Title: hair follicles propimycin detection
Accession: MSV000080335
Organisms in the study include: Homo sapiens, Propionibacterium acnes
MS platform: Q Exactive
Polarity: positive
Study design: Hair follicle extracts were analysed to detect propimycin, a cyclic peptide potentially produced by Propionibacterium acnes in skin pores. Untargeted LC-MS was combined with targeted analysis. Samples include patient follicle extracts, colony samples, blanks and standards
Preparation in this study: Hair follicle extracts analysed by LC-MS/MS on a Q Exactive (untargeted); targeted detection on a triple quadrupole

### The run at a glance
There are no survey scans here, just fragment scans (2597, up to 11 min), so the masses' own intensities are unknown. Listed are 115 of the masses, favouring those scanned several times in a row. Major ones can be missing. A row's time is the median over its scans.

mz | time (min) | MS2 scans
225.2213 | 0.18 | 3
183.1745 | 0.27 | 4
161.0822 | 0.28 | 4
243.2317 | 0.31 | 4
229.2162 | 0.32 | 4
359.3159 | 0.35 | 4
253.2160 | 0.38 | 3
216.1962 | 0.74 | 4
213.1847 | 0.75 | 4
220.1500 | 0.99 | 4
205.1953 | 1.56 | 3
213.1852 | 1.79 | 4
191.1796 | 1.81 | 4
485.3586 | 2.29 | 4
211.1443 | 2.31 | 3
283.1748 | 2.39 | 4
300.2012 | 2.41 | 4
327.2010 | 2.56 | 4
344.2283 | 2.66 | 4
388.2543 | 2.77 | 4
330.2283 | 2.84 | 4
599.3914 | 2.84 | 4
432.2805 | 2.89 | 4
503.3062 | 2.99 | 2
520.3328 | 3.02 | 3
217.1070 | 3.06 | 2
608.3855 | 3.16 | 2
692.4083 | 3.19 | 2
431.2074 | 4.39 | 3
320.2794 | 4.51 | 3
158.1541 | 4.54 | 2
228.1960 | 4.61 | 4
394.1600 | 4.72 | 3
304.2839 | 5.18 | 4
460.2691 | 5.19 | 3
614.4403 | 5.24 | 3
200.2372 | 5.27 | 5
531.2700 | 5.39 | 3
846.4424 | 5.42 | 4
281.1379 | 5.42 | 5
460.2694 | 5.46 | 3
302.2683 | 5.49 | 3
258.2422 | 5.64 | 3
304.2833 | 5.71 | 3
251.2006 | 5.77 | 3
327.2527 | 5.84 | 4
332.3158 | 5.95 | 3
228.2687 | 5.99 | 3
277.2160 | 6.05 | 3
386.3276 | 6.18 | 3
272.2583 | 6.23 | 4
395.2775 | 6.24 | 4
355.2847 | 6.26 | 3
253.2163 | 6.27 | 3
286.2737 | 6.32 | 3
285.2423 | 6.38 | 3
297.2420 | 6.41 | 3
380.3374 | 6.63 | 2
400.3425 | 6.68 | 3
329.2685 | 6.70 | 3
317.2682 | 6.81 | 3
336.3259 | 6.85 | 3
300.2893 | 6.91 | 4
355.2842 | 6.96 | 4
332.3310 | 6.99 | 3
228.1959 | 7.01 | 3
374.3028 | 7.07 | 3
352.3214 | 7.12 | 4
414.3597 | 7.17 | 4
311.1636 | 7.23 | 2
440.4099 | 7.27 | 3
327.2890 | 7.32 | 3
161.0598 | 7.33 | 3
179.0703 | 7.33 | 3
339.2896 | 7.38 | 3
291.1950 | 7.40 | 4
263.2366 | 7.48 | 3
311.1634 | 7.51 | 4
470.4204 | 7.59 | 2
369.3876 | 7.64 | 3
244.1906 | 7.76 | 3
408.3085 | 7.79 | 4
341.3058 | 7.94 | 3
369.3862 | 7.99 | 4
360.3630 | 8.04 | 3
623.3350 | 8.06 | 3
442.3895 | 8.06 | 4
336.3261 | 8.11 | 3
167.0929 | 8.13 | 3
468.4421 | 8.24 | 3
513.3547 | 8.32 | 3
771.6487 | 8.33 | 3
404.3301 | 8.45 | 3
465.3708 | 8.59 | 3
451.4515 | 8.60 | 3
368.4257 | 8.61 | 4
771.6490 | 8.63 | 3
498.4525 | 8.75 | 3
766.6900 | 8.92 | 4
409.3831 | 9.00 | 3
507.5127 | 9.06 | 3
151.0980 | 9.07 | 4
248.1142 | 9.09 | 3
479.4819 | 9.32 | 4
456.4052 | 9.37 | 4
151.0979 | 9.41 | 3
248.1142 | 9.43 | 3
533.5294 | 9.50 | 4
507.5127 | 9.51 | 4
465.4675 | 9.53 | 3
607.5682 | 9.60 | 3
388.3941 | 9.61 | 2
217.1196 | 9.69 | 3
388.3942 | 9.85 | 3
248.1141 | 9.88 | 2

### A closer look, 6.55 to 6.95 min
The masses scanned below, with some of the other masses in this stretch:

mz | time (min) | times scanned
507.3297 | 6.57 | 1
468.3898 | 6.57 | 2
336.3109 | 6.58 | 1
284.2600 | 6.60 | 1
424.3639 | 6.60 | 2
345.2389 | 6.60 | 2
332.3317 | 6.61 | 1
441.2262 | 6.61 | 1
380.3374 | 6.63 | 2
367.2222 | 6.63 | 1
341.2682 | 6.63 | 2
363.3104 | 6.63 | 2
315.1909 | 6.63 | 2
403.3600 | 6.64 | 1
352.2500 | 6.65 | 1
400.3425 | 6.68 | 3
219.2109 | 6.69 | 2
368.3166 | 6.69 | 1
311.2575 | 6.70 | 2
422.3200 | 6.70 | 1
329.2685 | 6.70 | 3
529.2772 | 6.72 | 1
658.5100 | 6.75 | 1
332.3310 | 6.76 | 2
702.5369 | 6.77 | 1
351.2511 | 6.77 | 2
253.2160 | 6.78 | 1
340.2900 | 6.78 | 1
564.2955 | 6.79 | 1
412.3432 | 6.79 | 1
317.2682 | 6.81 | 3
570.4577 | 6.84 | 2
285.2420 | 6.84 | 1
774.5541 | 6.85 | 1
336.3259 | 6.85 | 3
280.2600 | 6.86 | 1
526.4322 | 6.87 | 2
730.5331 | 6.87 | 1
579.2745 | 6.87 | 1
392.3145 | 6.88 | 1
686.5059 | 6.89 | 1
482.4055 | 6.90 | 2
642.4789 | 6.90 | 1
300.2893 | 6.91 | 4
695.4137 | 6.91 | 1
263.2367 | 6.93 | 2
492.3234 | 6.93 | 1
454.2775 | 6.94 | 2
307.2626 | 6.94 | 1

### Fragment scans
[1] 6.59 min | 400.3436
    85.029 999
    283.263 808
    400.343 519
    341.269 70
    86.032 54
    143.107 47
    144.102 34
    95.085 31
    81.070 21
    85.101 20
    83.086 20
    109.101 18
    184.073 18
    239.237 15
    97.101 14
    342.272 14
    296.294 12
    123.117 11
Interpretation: CAR 16:0, C23H45NO4, [M+H]+; acylcarnitine by its class-specific fragments.
Assigned peaks: 85.029 C4H5O2+; 143.107 C8H15O2+; 283.263 C18H35O2+; 341.269 C20H37O4+; 400.343 C23H46NO4+ (precursor)

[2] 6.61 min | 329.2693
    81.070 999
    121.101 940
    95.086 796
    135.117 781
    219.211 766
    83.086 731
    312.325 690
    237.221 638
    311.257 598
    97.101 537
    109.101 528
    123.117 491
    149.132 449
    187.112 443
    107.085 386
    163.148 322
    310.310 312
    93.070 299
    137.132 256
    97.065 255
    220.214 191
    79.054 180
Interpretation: Ion C19H37O4+, likely [M+H]+ of C19H36O4; structure open.
Assigned peaks: 79.054 C6H7+; 81.070 C6H9+; 83.086 C6H11+; 93.070 C7H9+; 95.086 C7H11+; 97.065 C6H9O+; 97.101 C7H13+; 107.085 C8H11+; 109.101 C8H13+; 137.132 C10H17+; 149.132 C11H17+; 163.148 C12H19+; 219.211 C16H27+; 237.221 C16H29O+; 311.257 C19H35O3+

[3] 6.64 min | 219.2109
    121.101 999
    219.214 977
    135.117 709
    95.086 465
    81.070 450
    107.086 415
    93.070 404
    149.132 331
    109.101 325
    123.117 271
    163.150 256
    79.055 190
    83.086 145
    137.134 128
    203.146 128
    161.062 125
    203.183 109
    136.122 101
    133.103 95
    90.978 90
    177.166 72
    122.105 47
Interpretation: Ranked ion formulas (unconfirmed): C16H27+ 0.62. Assuming C16H27+: assigned ions: 149.132 C11H17+, 109.101 C8H13+, 107.086 C8H11+, 95.086 C7H11+, 93.070 C7H9+, 83.086 C6H11+, 81.070 C6H9+, 79.055 C6H7+. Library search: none.

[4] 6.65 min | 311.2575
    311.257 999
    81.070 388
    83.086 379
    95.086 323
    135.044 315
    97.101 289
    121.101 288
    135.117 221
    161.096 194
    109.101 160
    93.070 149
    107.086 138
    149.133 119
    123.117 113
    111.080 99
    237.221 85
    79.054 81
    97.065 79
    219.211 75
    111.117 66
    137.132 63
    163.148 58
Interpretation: Comes out with scan 2, and the two masses fit one molecule, C19H36O4, as [M+H]+ there and [M+H-H2O]+ here. The ion is then C19H35O3+.
Assigned peaks: 79.054 C6H7+; 81.070 C6H9+; 83.086 C6H11+; 93.070 C7H9+; 95.086 C7H11+; 97.065 C6H9O+; 97.101 C7H13+; 107.086 C8H11+; 109.101 C8H13+; 111.080 C7H11O+; 111.117 C8H15+; 137.132 C10H17+; 149.133 C11H17+; 161.096 C11H13O+; 163.148 C12H19+; 219.211 C16H27+; 237.221 C16H29O+; 311.257 C19H35O3+ (precursor)

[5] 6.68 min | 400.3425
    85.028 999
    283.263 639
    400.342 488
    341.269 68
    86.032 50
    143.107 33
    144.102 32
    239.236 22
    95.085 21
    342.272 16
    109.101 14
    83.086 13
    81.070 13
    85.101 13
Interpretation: Lipid: CAR 16:0 (C23H45NO4, [M+H]+).
Assigned peaks: 85.028 C4H5O2+; 283.263 C18H35O2+; 341.269 C20H37O4+; 400.342 C23H46NO4+ (precursor)

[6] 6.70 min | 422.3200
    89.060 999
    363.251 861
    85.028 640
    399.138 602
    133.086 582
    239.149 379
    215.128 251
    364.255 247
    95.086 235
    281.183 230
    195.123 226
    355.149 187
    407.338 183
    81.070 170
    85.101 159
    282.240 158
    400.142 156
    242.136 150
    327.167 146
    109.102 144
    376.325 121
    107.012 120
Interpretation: By mass alone: 95.086 C7H11+, 89.060 C4H9O2+, 85.101 C6H13+, 85.028 C4H5O2+, 81.070 C6H9+. Possible markers: 89.060 (polyethylene glycol unit). Formula: undetermined. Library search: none.

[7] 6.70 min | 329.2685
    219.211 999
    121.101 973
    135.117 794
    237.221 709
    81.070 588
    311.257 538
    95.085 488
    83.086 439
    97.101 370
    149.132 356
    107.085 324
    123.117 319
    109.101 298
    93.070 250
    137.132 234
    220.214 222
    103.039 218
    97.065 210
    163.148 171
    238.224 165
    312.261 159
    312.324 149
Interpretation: Ion C19H37O4+, likely [M+H]+ of C19H36O4; structure open.
Assigned peaks: 81.070 C6H9+; 83.086 C6H11+; 93.070 C7H9+; 95.085 C7H11+; 97.065 C6H9O+; 97.101 C7H13+; 103.039 C4H7O3+; 107.085 C8H11+; 109.101 C8H13+; 137.132 C10H17+; 149.132 C11H17+; 163.148 C12H19+; 219.211 C16H27+; 237.221 C16H29O+; 311.257 C19H35O3+

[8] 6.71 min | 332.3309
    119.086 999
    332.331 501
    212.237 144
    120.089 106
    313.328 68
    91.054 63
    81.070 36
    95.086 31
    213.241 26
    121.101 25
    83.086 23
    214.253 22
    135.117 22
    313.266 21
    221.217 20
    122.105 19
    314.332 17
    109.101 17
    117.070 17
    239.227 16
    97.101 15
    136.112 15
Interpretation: Tentatively dodecyl-[(4-ethylphenyl)methyl]-dimethylazanium, CCCCCCCCCCCC[N+](C)(C)Cc1ccc(CC)cc1 or a related isomer (C23H42N, [M]+). Likely class: Benzene and substituted derivatives.
Assigned peaks: 91.054 C7H7+; 119.086 C9H11+; 212.237 C14H30N+; 332.331 C23H42N+ (precursor)

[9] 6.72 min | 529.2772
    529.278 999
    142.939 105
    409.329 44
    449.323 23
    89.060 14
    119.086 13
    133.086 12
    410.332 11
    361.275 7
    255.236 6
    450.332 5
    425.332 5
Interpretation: By mass alone: 119.086 C9H11+, 89.060 C4H9O2+. Formula: undetermined. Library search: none.

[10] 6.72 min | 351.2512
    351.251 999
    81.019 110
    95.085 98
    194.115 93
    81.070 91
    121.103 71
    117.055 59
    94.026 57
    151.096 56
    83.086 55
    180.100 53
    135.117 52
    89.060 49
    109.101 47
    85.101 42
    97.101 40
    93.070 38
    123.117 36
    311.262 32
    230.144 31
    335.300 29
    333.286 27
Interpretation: Appears at about the same time as scan 2, and together they fit one molecule, C19H36O4, as [M+H]+ there and [M+Na]+ here. [M+Na]+ of MG 16:1, C19H36O4. This ion alone may not settle the call.
Assigned peaks: 81.070 C6H9+; 83.086 C6H11+; 85.101 C6H13+; 93.070 C7H9+; 95.085 C7H11+; 97.101 C7H13+; 109.101 C8H13+; 117.055 C5H9O3+; 151.096 C6H15O4+; 351.251 C19H36NaO4+ (precursor)

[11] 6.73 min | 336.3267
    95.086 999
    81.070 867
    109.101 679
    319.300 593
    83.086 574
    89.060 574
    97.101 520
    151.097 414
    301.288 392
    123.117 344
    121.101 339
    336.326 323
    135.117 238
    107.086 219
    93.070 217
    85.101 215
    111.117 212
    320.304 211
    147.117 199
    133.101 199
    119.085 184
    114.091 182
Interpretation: Ion C22H42NO+, likely [M+H]+ of C22H41NO; structure open.
Assigned peaks: 81.070 C6H9+; 83.086 C6H11+; 85.101 C6H13+; 93.070 C7H9+; 95.086 C7H11+; 97.101 C7H13+; 107.086 C8H11+; 109.101 C8H13+; 111.117 C8H15+; 114.091 C6H12NO+; 119.085 C9H11+; 133.101 C10H13+; 147.117 C11H15+; 301.288 C22H37+; 319.300 C22H39O+; 336.326 C22H42NO+ (precursor)

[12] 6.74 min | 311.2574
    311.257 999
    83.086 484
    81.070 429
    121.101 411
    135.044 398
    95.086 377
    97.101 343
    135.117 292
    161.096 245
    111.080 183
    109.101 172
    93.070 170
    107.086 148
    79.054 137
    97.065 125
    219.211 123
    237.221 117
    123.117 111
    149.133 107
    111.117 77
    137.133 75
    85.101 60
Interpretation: Elutes with scan 10, and the two masses fit one molecule, C19H36O4, as [M+Na]+ there and [M+H-H2O]+ here. The ion is then C19H35O3+.
Assigned peaks: 79.054 C6H7+; 81.070 C6H9+; 83.086 C6H11+; 85.101 C6H13+; 93.070 C7H9+; 95.086 C7H11+; 97.065 C6H9O+; 97.101 C7H13+; 107.086 C8H11+; 109.101 C8H13+; 111.080 C7H11O+; 111.117 C8H15+; 137.133 C10H17+; 149.133 C11H17+; 161.096 C11H13O+; 219.211 C16H27+; 237.221 C16H29O+; 311.257 C19H35O3+ (precursor)

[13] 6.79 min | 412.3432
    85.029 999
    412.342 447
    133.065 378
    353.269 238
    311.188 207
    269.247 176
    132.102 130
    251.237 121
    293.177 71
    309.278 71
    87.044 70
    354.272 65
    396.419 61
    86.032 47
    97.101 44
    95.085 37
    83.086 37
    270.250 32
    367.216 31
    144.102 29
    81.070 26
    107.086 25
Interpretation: CAR 17:1, C24H45NO4, [M+H]+; acylcarnitine by its class-specific fragments.
Assigned peaks: 85.029 C4H5O2+; 87.044 C4H7O2+; 97.101 C7H13+; 132.102 C6H14NO2+; 133.065 C9H9O+; 251.237 C17H31O+; 269.247 C17H33O2+; 309.278 C20H37O2+; 353.269 C21H37O4+; 412.342 C24H46NO4+ (precursor)

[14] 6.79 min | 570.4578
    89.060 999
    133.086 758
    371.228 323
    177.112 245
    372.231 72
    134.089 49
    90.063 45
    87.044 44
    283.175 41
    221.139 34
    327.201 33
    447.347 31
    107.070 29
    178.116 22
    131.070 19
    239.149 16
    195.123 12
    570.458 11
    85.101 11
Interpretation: Ion C29H64NO9+, likely [M+NH4]+ of C29H60O9; structure open.
Possible structures for C29H60O9 [M+NH4]+ (probability): 0.26 CCCCCCCCCCCC(C)OCCOCCOCCOCCOCCOCCOCCOCCO; 0.14 CCCCCCCCCCCCCOCCOCCOCCOCCOCCOCCOCCOCCO; 0.04 CCCCCCCCCCC(CC)OCCOCCOCCOCCOCCOCCOCCOCCO (in silico); 0.03 CCCCCCC(CCCCCC)OCCOCCOCCOCCOCCOCCOCCOCCO (in silico); 0.53 other
Assigned peaks: 87.044 C4H7O2+; 89.060 C4H9O2+; 133.086 C6H13O3+; 177.112 C8H17O4+; 283.175 C12H27O7+; 371.228 C16H35O9+; 570.458 C29H64NO9+ (precursor)

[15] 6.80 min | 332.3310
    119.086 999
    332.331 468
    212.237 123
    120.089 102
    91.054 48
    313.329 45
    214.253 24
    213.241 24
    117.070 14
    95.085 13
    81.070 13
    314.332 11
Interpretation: [M]+ of C23H42N; probably dodecyl-[(4-ethylphenyl)methyl]-dimethylazanium, CCCCCCCCCCCC[N+](C)(C)Cc1ccc(CC)cc1 or a near isomer.
Assigned peaks: 91.054 C7H7+; 119.086 C9H11+; 212.237 C14H30N+; 332.331 C23H42N+ (precursor)

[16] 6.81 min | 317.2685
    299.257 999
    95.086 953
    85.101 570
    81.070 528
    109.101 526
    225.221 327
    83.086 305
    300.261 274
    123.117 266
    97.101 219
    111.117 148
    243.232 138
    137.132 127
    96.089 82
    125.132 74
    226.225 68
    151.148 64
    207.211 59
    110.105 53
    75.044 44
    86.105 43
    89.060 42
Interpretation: [M+H]+ of MG 15:0, C18H36O4.
Assigned peaks: 75.044 C3H7O2+; 81.070 C6H9+; 83.086 C6H11+; 85.101 C6H13+; 95.086 C7H11+; 97.101 C7H13+; 109.101 C8H13+; 111.117 C8H15+; 125.132 C9H17+; 137.132 C10H17+; 151.148 C11H19+; 207.211 C15H27+; 225.221 C15H29O+; 243.232 C15H31O2+; 299.257 C18H35O3+

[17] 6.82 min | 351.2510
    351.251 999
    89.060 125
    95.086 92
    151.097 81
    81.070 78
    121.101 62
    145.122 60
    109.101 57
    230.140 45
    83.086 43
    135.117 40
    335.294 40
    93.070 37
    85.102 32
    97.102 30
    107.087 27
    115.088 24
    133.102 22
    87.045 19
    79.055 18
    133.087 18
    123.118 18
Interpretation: This mass peaks at the same time as that of scan 2, and the two masses fit one molecule, C19H36O4, as [M+H]+ there and [M+Na]+ here. The ion is then C19H36NaO4+.
Assigned peaks: 79.055 C6H7+; 81.070 C6H9+; 83.086 C6H11+; 85.102 C6H13+; 87.045 C4H7O2+; 93.070 C7H9+; 95.086 C7H11+; 97.102 C7H13+; 109.101 C8H13+; 145.122 C8H17O2+; 151.097 C6H15O4+; 351.251 C19H36NaO4+ (precursor)

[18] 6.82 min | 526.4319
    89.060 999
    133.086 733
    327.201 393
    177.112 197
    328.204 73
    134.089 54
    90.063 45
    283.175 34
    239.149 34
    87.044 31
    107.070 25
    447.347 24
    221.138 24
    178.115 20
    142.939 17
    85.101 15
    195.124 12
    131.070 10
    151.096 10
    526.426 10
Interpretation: Ion C27H60NO8+, likely [M+NH4]+ of C27H56O8; structure open.
Possible structures for C27H56O8 [M+NH4]+ (probability): 0.19 CCCCCCCCCCCCCOCCOCCOCCOCCOCCOCCOCCO; 0.10 CCCCCCCCCCCC(C)OCCOCCOCCOCCOCCOCCOCCO (in silico); 0.71 other
Assigned peaks: 327.201 C14H31O8+; 526.426 C27H60NO8+ (precursor)

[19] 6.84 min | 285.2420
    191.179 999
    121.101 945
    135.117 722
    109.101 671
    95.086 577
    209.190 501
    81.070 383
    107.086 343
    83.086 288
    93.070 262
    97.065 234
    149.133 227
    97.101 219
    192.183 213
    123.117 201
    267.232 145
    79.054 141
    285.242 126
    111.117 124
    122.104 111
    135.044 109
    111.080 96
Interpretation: The ion is C17H33O3+.
Assigned peaks: 79.054 C6H7+; 81.070 C6H9+; 83.086 C6H11+; 93.070 C7H9+; 95.086 C7H11+; 97.065 C6H9O+; 97.101 C7H13+; 107.086 C8H11+; 109.101 C8H13+; 111.080 C7H11O+; 111.117 C8H15+; 149.133 C11H17+; 191.179 C14H23+; 209.190 C14H25O+; 267.232 C17H31O2+; 285.242 C17H33O3+ (precursor)

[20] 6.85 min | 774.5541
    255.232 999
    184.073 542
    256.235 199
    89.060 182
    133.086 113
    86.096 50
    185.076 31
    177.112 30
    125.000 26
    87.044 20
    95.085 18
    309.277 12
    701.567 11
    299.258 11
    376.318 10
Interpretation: By mass alone: 89.060 C4H9O2+, 86.096 C5H12N+. Possible markers: 89.060 (polyethylene glycol unit). Formula: undetermined. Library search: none.

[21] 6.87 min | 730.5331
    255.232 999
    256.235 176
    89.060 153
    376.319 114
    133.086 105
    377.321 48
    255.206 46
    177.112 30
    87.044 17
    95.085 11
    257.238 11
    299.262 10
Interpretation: [M+NH4]+ of C36H72O13; probably CCCCCCCCCCCCCC(=O)OCCOCCOCCOCCOCCOCCOCCOCCOCCOCCOCCO or a near isomer. Likely class: Fatty Acyls.
Assigned peaks: 89.060 C4H9O2+; 133.086 C6H13O3+; 255.232 C16H31O2+

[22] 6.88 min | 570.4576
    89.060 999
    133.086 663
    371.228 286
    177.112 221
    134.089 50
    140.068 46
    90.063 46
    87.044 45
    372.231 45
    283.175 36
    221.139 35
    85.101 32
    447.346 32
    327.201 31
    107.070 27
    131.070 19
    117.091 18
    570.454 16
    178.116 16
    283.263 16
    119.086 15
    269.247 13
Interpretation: Ion C29H64NO9+, likely [M+NH4]+ of C29H60O9; structure open.
Possible structures for C29H60O9 [M+NH4]+ (probability): 0.26 CCCCCCCCCCCC(C)OCCOCCOCCOCCOCCOCCOCCOCCO; 0.14 CCCCCCCCCCCCCOCCOCCOCCOCCOCCOCCOCCOCCO; 0.04 CCCCCCCCCCC(CC)OCCOCCOCCOCCOCCOCCOCCOCCO (in silico); 0.03 CCCCCCC(CCCCCC)OCCOCCOCCOCCOCCOCCOCCOCCO (in silico); 0.53 other
Assigned peaks: 87.044 C4H7O2+; 89.060 C4H9O2+; 133.086 C6H13O3+; 177.112 C8H17O4+; 371.228 C16H35O9+; 570.454 C29H64NO9+ (precursor)

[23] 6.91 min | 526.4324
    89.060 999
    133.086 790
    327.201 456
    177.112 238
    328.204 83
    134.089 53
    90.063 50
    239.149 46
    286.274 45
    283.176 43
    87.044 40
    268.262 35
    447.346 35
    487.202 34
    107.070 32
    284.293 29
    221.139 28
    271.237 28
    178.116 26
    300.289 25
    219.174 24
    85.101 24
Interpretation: Ion C27H60NO8+, likely [M+NH4]+ of C27H56O8; structure open.
Possible structures for C27H56O8 [M+NH4]+ (probability): 0.19 CCCCCCCCCCCCCOCCOCCOCCOCCOCCOCCOCCO; 0.10 CCCCCCCCCCCC(C)OCCOCCOCCOCCOCCOCCOCCO (in silico); 0.71 other
Assigned peaks: 87.044 C4H7O2+; 239.149 C10H23O6+; 283.176 C12H27O7+; 286.274 C17H36NO2+; 327.201 C14H31O8+

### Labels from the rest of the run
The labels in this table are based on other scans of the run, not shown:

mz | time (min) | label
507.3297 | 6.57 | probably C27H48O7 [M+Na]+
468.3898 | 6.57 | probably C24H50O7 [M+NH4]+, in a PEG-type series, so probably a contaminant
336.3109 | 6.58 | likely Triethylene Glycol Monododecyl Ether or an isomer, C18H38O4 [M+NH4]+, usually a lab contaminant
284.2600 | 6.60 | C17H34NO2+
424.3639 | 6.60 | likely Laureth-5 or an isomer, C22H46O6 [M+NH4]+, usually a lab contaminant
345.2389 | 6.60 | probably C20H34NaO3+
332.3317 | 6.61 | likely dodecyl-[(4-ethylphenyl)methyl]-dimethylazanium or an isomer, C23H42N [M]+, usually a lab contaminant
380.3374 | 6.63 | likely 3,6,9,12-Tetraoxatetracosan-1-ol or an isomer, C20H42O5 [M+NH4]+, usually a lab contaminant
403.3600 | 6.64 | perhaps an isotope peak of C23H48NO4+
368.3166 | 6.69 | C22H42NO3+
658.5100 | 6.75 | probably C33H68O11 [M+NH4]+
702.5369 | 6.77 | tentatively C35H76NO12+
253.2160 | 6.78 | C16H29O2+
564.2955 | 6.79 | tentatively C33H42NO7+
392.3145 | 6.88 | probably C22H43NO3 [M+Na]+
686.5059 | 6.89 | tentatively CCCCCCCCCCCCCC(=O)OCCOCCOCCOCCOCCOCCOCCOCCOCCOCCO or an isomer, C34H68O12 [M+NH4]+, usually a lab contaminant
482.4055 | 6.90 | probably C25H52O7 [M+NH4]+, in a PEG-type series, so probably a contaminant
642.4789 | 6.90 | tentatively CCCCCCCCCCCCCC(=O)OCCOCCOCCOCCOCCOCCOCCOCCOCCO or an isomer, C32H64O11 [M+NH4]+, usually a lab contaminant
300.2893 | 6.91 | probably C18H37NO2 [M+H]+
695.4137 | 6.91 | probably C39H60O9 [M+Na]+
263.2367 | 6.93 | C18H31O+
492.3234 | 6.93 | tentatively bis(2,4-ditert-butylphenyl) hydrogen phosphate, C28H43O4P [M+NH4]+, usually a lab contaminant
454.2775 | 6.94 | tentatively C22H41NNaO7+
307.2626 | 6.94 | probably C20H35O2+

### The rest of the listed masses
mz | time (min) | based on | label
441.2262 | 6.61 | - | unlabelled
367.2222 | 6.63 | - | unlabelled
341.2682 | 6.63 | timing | probably [M+Na]+ of the molecule that gives 336.3109 (likely Triethylene Glycol Monododecyl Ether or an isomer), usually a lab contaminant
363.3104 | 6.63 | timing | probably [M+H]+ of the molecule that gives 380.3374 (likely 3,6,9,12-Tetraoxatetracosan-1-ol or an isomer), usually a lab contaminant
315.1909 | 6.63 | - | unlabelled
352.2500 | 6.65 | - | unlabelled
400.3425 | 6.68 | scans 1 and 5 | CAR 16:0, C23H45NO4 [M+H]+
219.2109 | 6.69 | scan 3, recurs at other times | unlabelled (perhaps background, or a peak's tail)
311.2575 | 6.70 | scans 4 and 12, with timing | probably [M+H-H2O]+ of the molecule that gives 351.2511 (likely MG 16:1)
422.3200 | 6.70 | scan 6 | unlabelled
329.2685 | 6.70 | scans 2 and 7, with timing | probably [M+H]+ of the molecule that gives 351.2511 (likely MG 16:1)
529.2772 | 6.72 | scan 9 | unlabelled
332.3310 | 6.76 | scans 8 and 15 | likely dodecyl-[(4-ethylphenyl)methyl]-dimethylazanium or an isomer, C23H42N [M]+, usually a lab contaminant
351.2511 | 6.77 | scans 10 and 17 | likely MG 16:1, C19H36O4 [M+Na]+
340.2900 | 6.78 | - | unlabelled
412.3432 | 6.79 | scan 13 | CAR 17:1, C24H45NO4 [M+H]+
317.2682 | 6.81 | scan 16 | MG 15:0, C18H36O4 [M+H]+
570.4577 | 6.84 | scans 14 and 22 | probably C29H60O9 [M+NH4]+, in a PEG-type series, so probably a contaminant
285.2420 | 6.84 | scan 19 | C17H33O3+
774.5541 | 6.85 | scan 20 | unlabelled
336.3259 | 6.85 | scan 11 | probably C22H41NO [M+H]+
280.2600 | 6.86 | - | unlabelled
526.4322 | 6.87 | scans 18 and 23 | probably C27H56O8 [M+NH4]+, in a PEG-type series, so probably a contaminant
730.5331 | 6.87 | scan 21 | likely CCCCCCCCCCCCCC(=O)OCCOCCOCCOCCOCCOCCOCCOCCOCCOCCOCCO or an isomer, C36H72O13 [M+NH4]+, usually a lab contaminant
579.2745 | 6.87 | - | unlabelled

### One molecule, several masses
- At 6.58 min, 2 masses probably come from one molecule, likely Triethylene Glycol Monododecyl Ether or an isomer (C18H38O4), usually a lab contaminant: 336.3109 [M+NH4]+ and 341.2682 [M+Na]+.
- At 6.63 min, 2 masses probably come from one molecule, likely 3,6,9,12-Tetraoxatetracosan-1-ol or an isomer (C20H42O5), usually a lab contaminant: 380.3374 [M+NH4]+ and 363.3104 [M+H]+.
- At 6.77 min, 3 masses probably come from one molecule, likely MG 16:1 (C19H36O4): 351.2511 [M+Na]+, 329.2685 [M+H]+ and 311.2575 [M+H-H2O]+.